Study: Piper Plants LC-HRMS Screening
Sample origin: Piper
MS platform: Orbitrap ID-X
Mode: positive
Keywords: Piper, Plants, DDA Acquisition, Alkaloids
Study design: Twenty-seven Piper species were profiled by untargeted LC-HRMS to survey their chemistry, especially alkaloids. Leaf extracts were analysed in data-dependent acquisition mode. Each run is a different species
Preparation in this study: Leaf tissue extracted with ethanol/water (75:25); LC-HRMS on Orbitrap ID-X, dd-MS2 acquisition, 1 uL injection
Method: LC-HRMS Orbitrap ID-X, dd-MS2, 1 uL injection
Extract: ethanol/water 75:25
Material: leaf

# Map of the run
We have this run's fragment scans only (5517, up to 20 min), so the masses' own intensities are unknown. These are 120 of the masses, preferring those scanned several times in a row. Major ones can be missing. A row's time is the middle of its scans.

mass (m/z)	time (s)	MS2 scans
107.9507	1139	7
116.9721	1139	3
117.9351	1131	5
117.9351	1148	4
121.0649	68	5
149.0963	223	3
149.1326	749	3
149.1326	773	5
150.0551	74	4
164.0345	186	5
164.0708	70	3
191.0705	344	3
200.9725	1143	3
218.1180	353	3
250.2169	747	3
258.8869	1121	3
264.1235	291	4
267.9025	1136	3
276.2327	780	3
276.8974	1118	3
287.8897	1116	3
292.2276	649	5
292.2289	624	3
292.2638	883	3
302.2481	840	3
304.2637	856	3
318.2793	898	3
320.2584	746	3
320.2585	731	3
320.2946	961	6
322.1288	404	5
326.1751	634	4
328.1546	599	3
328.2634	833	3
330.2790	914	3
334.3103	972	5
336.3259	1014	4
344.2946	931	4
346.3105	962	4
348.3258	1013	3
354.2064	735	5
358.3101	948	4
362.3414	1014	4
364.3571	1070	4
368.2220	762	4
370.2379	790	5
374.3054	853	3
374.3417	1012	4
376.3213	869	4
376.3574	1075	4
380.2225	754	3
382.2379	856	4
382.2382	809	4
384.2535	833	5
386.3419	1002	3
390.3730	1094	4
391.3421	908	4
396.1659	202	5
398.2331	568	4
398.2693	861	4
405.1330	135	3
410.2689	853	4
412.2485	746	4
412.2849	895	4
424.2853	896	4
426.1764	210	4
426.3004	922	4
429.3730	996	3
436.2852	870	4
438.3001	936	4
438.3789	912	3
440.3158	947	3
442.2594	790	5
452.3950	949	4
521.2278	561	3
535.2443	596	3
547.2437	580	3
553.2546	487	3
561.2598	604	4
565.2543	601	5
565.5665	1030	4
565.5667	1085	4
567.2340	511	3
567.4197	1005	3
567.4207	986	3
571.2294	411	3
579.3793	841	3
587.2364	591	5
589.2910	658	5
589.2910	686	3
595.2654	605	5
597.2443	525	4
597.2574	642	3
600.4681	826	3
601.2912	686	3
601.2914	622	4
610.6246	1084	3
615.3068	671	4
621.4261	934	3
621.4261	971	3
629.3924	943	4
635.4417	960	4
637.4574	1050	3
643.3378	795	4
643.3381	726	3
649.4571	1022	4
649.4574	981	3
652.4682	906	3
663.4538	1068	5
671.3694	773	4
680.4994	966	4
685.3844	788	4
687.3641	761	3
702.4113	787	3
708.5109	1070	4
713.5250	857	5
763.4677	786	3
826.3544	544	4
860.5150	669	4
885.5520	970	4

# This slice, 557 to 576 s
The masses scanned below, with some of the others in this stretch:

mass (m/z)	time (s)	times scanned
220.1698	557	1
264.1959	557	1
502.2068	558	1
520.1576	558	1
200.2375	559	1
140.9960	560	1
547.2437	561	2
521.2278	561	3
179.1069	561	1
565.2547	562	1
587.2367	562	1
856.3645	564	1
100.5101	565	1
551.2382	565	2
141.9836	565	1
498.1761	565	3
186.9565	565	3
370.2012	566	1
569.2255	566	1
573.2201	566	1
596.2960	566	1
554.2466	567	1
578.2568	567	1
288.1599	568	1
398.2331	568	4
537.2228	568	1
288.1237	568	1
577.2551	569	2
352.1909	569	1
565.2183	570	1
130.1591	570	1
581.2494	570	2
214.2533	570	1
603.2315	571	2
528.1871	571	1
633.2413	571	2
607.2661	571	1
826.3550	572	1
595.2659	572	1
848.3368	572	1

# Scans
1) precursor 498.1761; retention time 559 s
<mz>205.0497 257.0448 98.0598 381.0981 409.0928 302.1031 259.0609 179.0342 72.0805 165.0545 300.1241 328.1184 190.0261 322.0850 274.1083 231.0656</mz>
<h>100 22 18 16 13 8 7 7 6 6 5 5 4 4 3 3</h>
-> Tentative composition C26H28NO9+. Confidence 0.51.
Fragment ions:
72.0805 = C4H10N+
98.0598 = C5H8NO+
165.0545 = C9H9O3+
179.0342 = C9H7O4+
205.0497 = C11H9O4+
257.0448 = C14H9O5+
259.0609 = C14H11O5+
302.1031 = C16H16NO5+
328.1184 = C18H18NO5+
381.0981 = C21H17O7+
409.0928 = C22H17O8+ (loss of C4H11NO)

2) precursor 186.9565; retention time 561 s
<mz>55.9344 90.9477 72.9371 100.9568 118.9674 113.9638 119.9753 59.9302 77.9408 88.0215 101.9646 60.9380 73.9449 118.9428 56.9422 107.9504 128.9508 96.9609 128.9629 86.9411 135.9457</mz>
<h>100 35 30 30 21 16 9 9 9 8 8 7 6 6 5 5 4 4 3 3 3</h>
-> Reads as inorganic or metal-containing ion. Confidence 0.80.

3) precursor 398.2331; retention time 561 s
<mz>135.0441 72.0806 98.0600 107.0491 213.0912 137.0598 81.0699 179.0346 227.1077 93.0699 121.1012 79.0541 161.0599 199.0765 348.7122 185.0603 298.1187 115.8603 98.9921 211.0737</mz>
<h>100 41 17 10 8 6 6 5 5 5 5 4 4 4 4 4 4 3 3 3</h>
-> Likely formula C24H31NO4 ([M+H]+, ion C24H32NO4+). Confidence 0.92. Likely class: Benzodioxoles.
Fragment ions:
72.0806 = C4H10N+
79.0541 = C6H7+
81.0699 = C6H9+
93.0699 = C7H9+
98.0600 = C5H8NO+
107.0491 = C7H7O+
121.1012 = C9H13+
135.0441 = C8H7O2+
137.0598 = C8H9O2+
161.0599 = C10H9O2+
179.0346 = C9H7O4+
213.0912 = C14H13O2+
Structure candidates for C24H31NO4 [M+H]+, most likely first:
O=C(C=CC=CCCCCCCC1OC1c1ccc2c(c1)OCO2)N1CCCC1 (in silico) 4%
O=C(C=CC=CCCCCCC(O)C=Cc1ccc2c(c1)OCO2)N1CCCC1 (in silico) 3%
O=C(C=CC1OC1CCCCCCC=Cc1ccc2c(c1)OCO2)N1CCCC1 (in silico) 3%
O=C(C=CC=CC(O)CCCCCC=Cc1ccc2c(c1)OCO2)N1CCCC1 (in silico) 3%
none of these 87%

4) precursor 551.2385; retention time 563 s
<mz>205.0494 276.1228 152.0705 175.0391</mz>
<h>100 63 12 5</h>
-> Likely formula C15H17NO4 ([2M+H]+, ion C30H35N2O8+). This ion alone may not settle the call. Confidence 0.76.
Fragment ions:
152.0705 = C8H10NO2+
175.0391 = C10H7O3+
205.0494 = C11H9O4+
276.1228 = C15H18NO4+

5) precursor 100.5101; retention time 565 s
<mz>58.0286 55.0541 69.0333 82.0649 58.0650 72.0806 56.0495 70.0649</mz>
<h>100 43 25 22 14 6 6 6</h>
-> No annotation.

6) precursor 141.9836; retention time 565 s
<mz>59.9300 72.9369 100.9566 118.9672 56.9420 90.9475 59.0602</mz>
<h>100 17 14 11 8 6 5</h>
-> Reads as inorganic or metal-containing ion. Confidence 0.80.

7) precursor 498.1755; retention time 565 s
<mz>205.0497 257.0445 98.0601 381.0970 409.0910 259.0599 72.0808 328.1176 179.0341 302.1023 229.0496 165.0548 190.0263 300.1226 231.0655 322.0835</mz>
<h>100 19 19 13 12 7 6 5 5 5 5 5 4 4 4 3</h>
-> Tentative composition C26H28NO9+. Confidence 0.51.
Fragment ions:
72.0808 = C4H10N+
98.0601 = C5H8NO+
165.0548 = C9H9O3+
179.0341 = C9H7O4+
205.0497 = C11H9O4+
229.0496 = C13H9O4+
257.0445 = C14H9O5+
259.0599 = C14H11O5+
300.1226 = C17H18NO4+
302.1023 = C16H16NO5+
328.1176 = C18H18NO5+
381.0970 = C21H17O7+
409.0910 = C22H17O8+ (loss of C4H11NO)

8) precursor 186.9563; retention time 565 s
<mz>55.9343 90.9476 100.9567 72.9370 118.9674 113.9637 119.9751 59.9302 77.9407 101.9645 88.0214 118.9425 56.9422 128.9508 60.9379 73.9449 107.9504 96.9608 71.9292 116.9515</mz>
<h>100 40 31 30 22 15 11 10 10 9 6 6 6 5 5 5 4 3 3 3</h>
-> Reads as inorganic or metal-containing ion. Confidence 0.80.

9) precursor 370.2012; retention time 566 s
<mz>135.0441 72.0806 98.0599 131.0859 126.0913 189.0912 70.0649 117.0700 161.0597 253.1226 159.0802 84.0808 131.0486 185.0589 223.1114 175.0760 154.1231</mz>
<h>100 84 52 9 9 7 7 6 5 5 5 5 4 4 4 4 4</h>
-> Composition C22H28NO4+; not identified further. Confidence 1.00.
Fragment ions:
70.0649 = C4H8N+
72.0806 = C4H10N+
84.0808 = C5H10N+
98.0599 = C5H8NO+
117.0700 = C9H9+
126.0913 = C7H12NO+
131.0486 = C9H7O+
131.0859 = C10H11+
135.0441 = C8H7O2+
159.0802 = C11H11O+
161.0597 = C10H9O2+
185.0589 = C12H9O2+
189.0912 = C12H13O2+
223.1114 = C16H15O+
253.1226 = C17H17O2+

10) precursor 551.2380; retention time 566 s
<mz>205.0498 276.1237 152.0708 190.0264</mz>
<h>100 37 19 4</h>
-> Tentative composition C30H35N2O8+. This ion alone may not settle the call. Confidence 0.59.
Fragment ions:
152.0708 = C8H10NO2+
205.0498 = C11H9O4+
276.1237 = C15H18NO4+

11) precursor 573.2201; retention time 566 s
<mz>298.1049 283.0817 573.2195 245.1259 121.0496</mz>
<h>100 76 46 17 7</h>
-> Tentatively COc1cc2c(cc1C=CC(=O)N1CCCC1)OCO2 or a related isomer (C15H17NO4, [2M+Na]+). This ion alone may not settle the call. Confidence 0.50.
Fragment ions:
121.0496 = C4H9O4+
245.1259 = C12H18N2NaO2+
283.0817 = C13H15O7+
298.1049 = C15H17NNaO4+
573.2195 = precursor

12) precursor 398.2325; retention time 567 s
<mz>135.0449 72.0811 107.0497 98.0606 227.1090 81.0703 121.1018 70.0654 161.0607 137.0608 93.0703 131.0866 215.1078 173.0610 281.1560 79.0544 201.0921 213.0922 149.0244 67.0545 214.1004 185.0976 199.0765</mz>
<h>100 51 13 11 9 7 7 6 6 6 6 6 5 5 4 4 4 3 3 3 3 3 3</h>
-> By mass alone: 107.0497 C7H7O+, 98.0606 C5H8NO+, 93.0703 C7H9+, 81.0703 C6H9+, 72.0811 C4H10N+, 70.0654 C4H8N+.

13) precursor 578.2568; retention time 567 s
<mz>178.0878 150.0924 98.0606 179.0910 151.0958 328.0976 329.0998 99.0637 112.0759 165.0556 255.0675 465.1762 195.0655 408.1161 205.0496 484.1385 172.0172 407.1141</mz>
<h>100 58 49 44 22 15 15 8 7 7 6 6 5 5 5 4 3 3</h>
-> By mass alone: 112.0759 C6H10NO+, 98.0606 C5H8NO+.

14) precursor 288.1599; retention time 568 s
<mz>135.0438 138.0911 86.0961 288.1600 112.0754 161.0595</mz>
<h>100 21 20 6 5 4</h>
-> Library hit: Piperanine; C17H21NO3; [M+H]+; O=C(C=CCCc1ccc2c(c1)OCO2)N1CCCCC1. Belongs to Benzodioxoles.
Fragment ions:
86.0961 = C5H12N+
112.0754 = C6H10NO+
135.0438 = C8H7O2+ methylenedioxybenzyl or methoxybenzoyl
138.0911 = C8H12NO+
161.0595 = C10H9O2+
288.1600 = precursor

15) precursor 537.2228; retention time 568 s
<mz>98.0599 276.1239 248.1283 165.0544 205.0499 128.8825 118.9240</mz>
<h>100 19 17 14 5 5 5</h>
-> By mass alone: 98.0599 C5H8NO+. Tentative formulas, best first: C21H37N4O10S+ 0.14.

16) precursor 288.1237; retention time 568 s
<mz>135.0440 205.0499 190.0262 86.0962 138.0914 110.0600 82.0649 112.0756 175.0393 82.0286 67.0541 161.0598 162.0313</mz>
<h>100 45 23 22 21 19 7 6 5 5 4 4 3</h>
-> Tentative composition C16H18NO4+. This ion alone may not settle the call. Confidence 0.84.
Fragment ions:
82.0286 = C4H4NO+
82.0649 = C5H8N+
86.0962 = C5H12N+
110.0600 = C6H8NO+
112.0756 = C6H10NO+
135.0440 = C8H7O2+
138.0914 = C8H12NO+
175.0393 = C10H7O3+
190.0262 = C10H6O4+•
205.0499 = C11H9O4+ (loss of C5H9N)

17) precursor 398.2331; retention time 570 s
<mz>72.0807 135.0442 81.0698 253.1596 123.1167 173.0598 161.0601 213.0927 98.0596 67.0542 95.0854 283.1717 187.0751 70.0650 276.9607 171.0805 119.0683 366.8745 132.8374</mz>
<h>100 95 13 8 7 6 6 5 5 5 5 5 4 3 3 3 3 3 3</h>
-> Likely formula C24H31NO4 ([M+H]+, ion C24H32NO4+). Confidence 0.90. Likely class: Benzodioxoles.
Fragment ions:
67.0542 = C5H7+
72.0807 = C4H10N+
81.0698 = C6H9+
95.0854 = C7H11+
98.0596 = C5H8NO+
123.1167 = C9H15+
135.0442 = C8H7O2+
161.0601 = C10H9O2+
173.0598 = C11H9O2+
Structure candidates for C24H31NO4 [M+H]+, most likely first:
O=C(C=CC=CCCCCCCC1OC1c1ccc2c(c1)OCO2)N1CCCC1 (in silico) 4%
O=C(C=CC=CCCCCCC(O)C=Cc1ccc2c(c1)OCO2)N1CCCC1 (in silico) 3%
O=C(C=CC1OC1CCCCCCC=Cc1ccc2c(c1)OCO2)N1CCCC1 (in silico) 3%
O=C(C=CC=CC(O)CCCCCC=Cc1ccc2c(c1)OCO2)N1CCCC1 (in silico) 3%
none of these 87%

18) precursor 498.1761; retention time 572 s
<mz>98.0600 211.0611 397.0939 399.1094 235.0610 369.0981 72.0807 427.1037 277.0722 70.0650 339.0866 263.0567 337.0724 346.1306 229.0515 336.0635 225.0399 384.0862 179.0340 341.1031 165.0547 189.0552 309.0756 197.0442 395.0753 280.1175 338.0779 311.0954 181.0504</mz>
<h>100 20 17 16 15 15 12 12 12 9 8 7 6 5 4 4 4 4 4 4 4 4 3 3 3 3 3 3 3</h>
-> Tentative composition C26H28NO9+. Confidence 0.81.
Fragment ions:
70.0650 = C4H8N+
72.0807 = C4H10N+
98.0600 = C5H8NO+
225.0399 = C10H9O6+
277.0722 = C17H11NO3+•
339.0866 = C19H15O6+
369.0981 = C20H17O7+
384.0862 = C23H14NO5+
397.0939 = C24H15NO5+•
399.1094 = C24H17NO5+•
427.1037 = C22H19O9+ (loss of C4H9N)

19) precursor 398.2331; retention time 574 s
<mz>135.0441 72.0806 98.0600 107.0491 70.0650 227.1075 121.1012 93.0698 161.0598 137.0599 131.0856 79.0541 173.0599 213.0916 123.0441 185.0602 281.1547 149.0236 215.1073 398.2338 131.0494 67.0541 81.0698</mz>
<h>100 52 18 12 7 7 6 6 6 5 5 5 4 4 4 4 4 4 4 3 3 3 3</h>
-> Likely formula C24H31NO4 ([M+H]+, ion C24H32NO4+). Confidence 0.91. Likely class: Benzodioxoles.
Fragment ions:
70.0650 = C4H8N+
72.0806 = C4H10N+
79.0541 = C6H7+
93.0698 = C7H9+
98.0600 = C5H8NO+
107.0491 = C7H7O+
121.1012 = C9H13+
123.0441 = C7H7O2+
131.0856 = C10H11+
135.0441 = C8H7O2+
137.0599 = C8H9O2+
161.0598 = C10H9O2+
173.0599 = C11H9O2+
213.0916 = C14H13O2+
398.2338 = precursor
Structure candidates for C24H31NO4 [M+H]+, most likely first:
O=C(C=CC=CCCCCCCC1OC1c1ccc2c(c1)OCO2)N1CCCC1 (in silico) 4%
O=C(C=CC=CCCCCCC(O)C=Cc1ccc2c(c1)OCO2)N1CCCC1 (in silico) 3%
O=C(C=CC1OC1CCCCCCC=Cc1ccc2c(c1)OCO2)N1CCCC1 (in silico) 3%
O=C(C=CC=CC(O)CCCCCC=Cc1ccc2c(c1)OCO2)N1CCCC1 (in silico) 3%
none of these 87%

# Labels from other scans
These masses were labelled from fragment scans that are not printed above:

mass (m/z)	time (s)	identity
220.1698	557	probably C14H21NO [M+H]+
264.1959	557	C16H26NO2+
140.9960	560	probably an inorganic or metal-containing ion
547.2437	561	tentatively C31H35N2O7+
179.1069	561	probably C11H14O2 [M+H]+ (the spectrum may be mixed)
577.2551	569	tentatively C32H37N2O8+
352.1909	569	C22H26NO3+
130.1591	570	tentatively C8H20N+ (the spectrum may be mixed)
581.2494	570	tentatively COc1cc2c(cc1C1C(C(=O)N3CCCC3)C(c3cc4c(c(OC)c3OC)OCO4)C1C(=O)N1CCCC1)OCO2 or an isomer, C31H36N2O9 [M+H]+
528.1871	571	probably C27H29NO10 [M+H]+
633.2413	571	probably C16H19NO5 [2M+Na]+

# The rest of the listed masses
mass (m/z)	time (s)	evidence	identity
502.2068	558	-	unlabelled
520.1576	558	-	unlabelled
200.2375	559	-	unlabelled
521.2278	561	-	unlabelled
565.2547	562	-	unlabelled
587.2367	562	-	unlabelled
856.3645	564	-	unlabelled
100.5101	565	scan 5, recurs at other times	unlabelled (perhaps background, or a peak's tail)
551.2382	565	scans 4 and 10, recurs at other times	probably C15H17NO4 [2M+H]+ (perhaps background, or a peak's tail)
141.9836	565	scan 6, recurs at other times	probably an inorganic or metal-containing ion (perhaps background, or a peak's tail)
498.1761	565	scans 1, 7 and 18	tentatively C26H28NO9+
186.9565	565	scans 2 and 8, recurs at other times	probably an inorganic or metal-containing ion (perhaps background, or a peak's tail)
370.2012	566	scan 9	C22H28NO4+
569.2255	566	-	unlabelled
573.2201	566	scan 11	tentatively COc1cc2c(cc1C=CC(=O)N1CCCC1)OCO2 or an isomer, C15H17NO4 [2M+Na]+
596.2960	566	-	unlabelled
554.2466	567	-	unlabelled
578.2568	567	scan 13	unlabelled
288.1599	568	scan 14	putatively Piperanine, C17H21NO3 [M+H]+
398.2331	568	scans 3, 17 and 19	probably C24H31NO4 [M+H]+
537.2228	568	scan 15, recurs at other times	unlabelled (perhaps background, or a peak's tail)
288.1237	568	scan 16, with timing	probably [M+H-H2O]+ of the molecule that gives 633.2413 (C16H19NO5)
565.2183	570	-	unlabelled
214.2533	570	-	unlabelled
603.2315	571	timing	probably [M+Na]+ of the molecule that gives 581.2494 (C31H36N2O9)
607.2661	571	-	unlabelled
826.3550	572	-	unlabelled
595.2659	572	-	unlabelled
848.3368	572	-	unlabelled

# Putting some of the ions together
- At 570 s, 2 masses probably come from one molecule, tentatively COc1cc2c(cc1C1C(C(=O)N3CCCC3)C(c3cc4c(c(OC)c3OC)OCO4)C1C(=O)N1CCCC1)OCO2 or an isomer (C31H36N2O9): 581.2494 [M+H]+ and 603.2315 [M+Na]+.
- At 571 s, 2 masses probably come from one molecule, C16H19NO5: 633.2413 [2M+Na]+ and 288.1237 [M+H-H2O]+.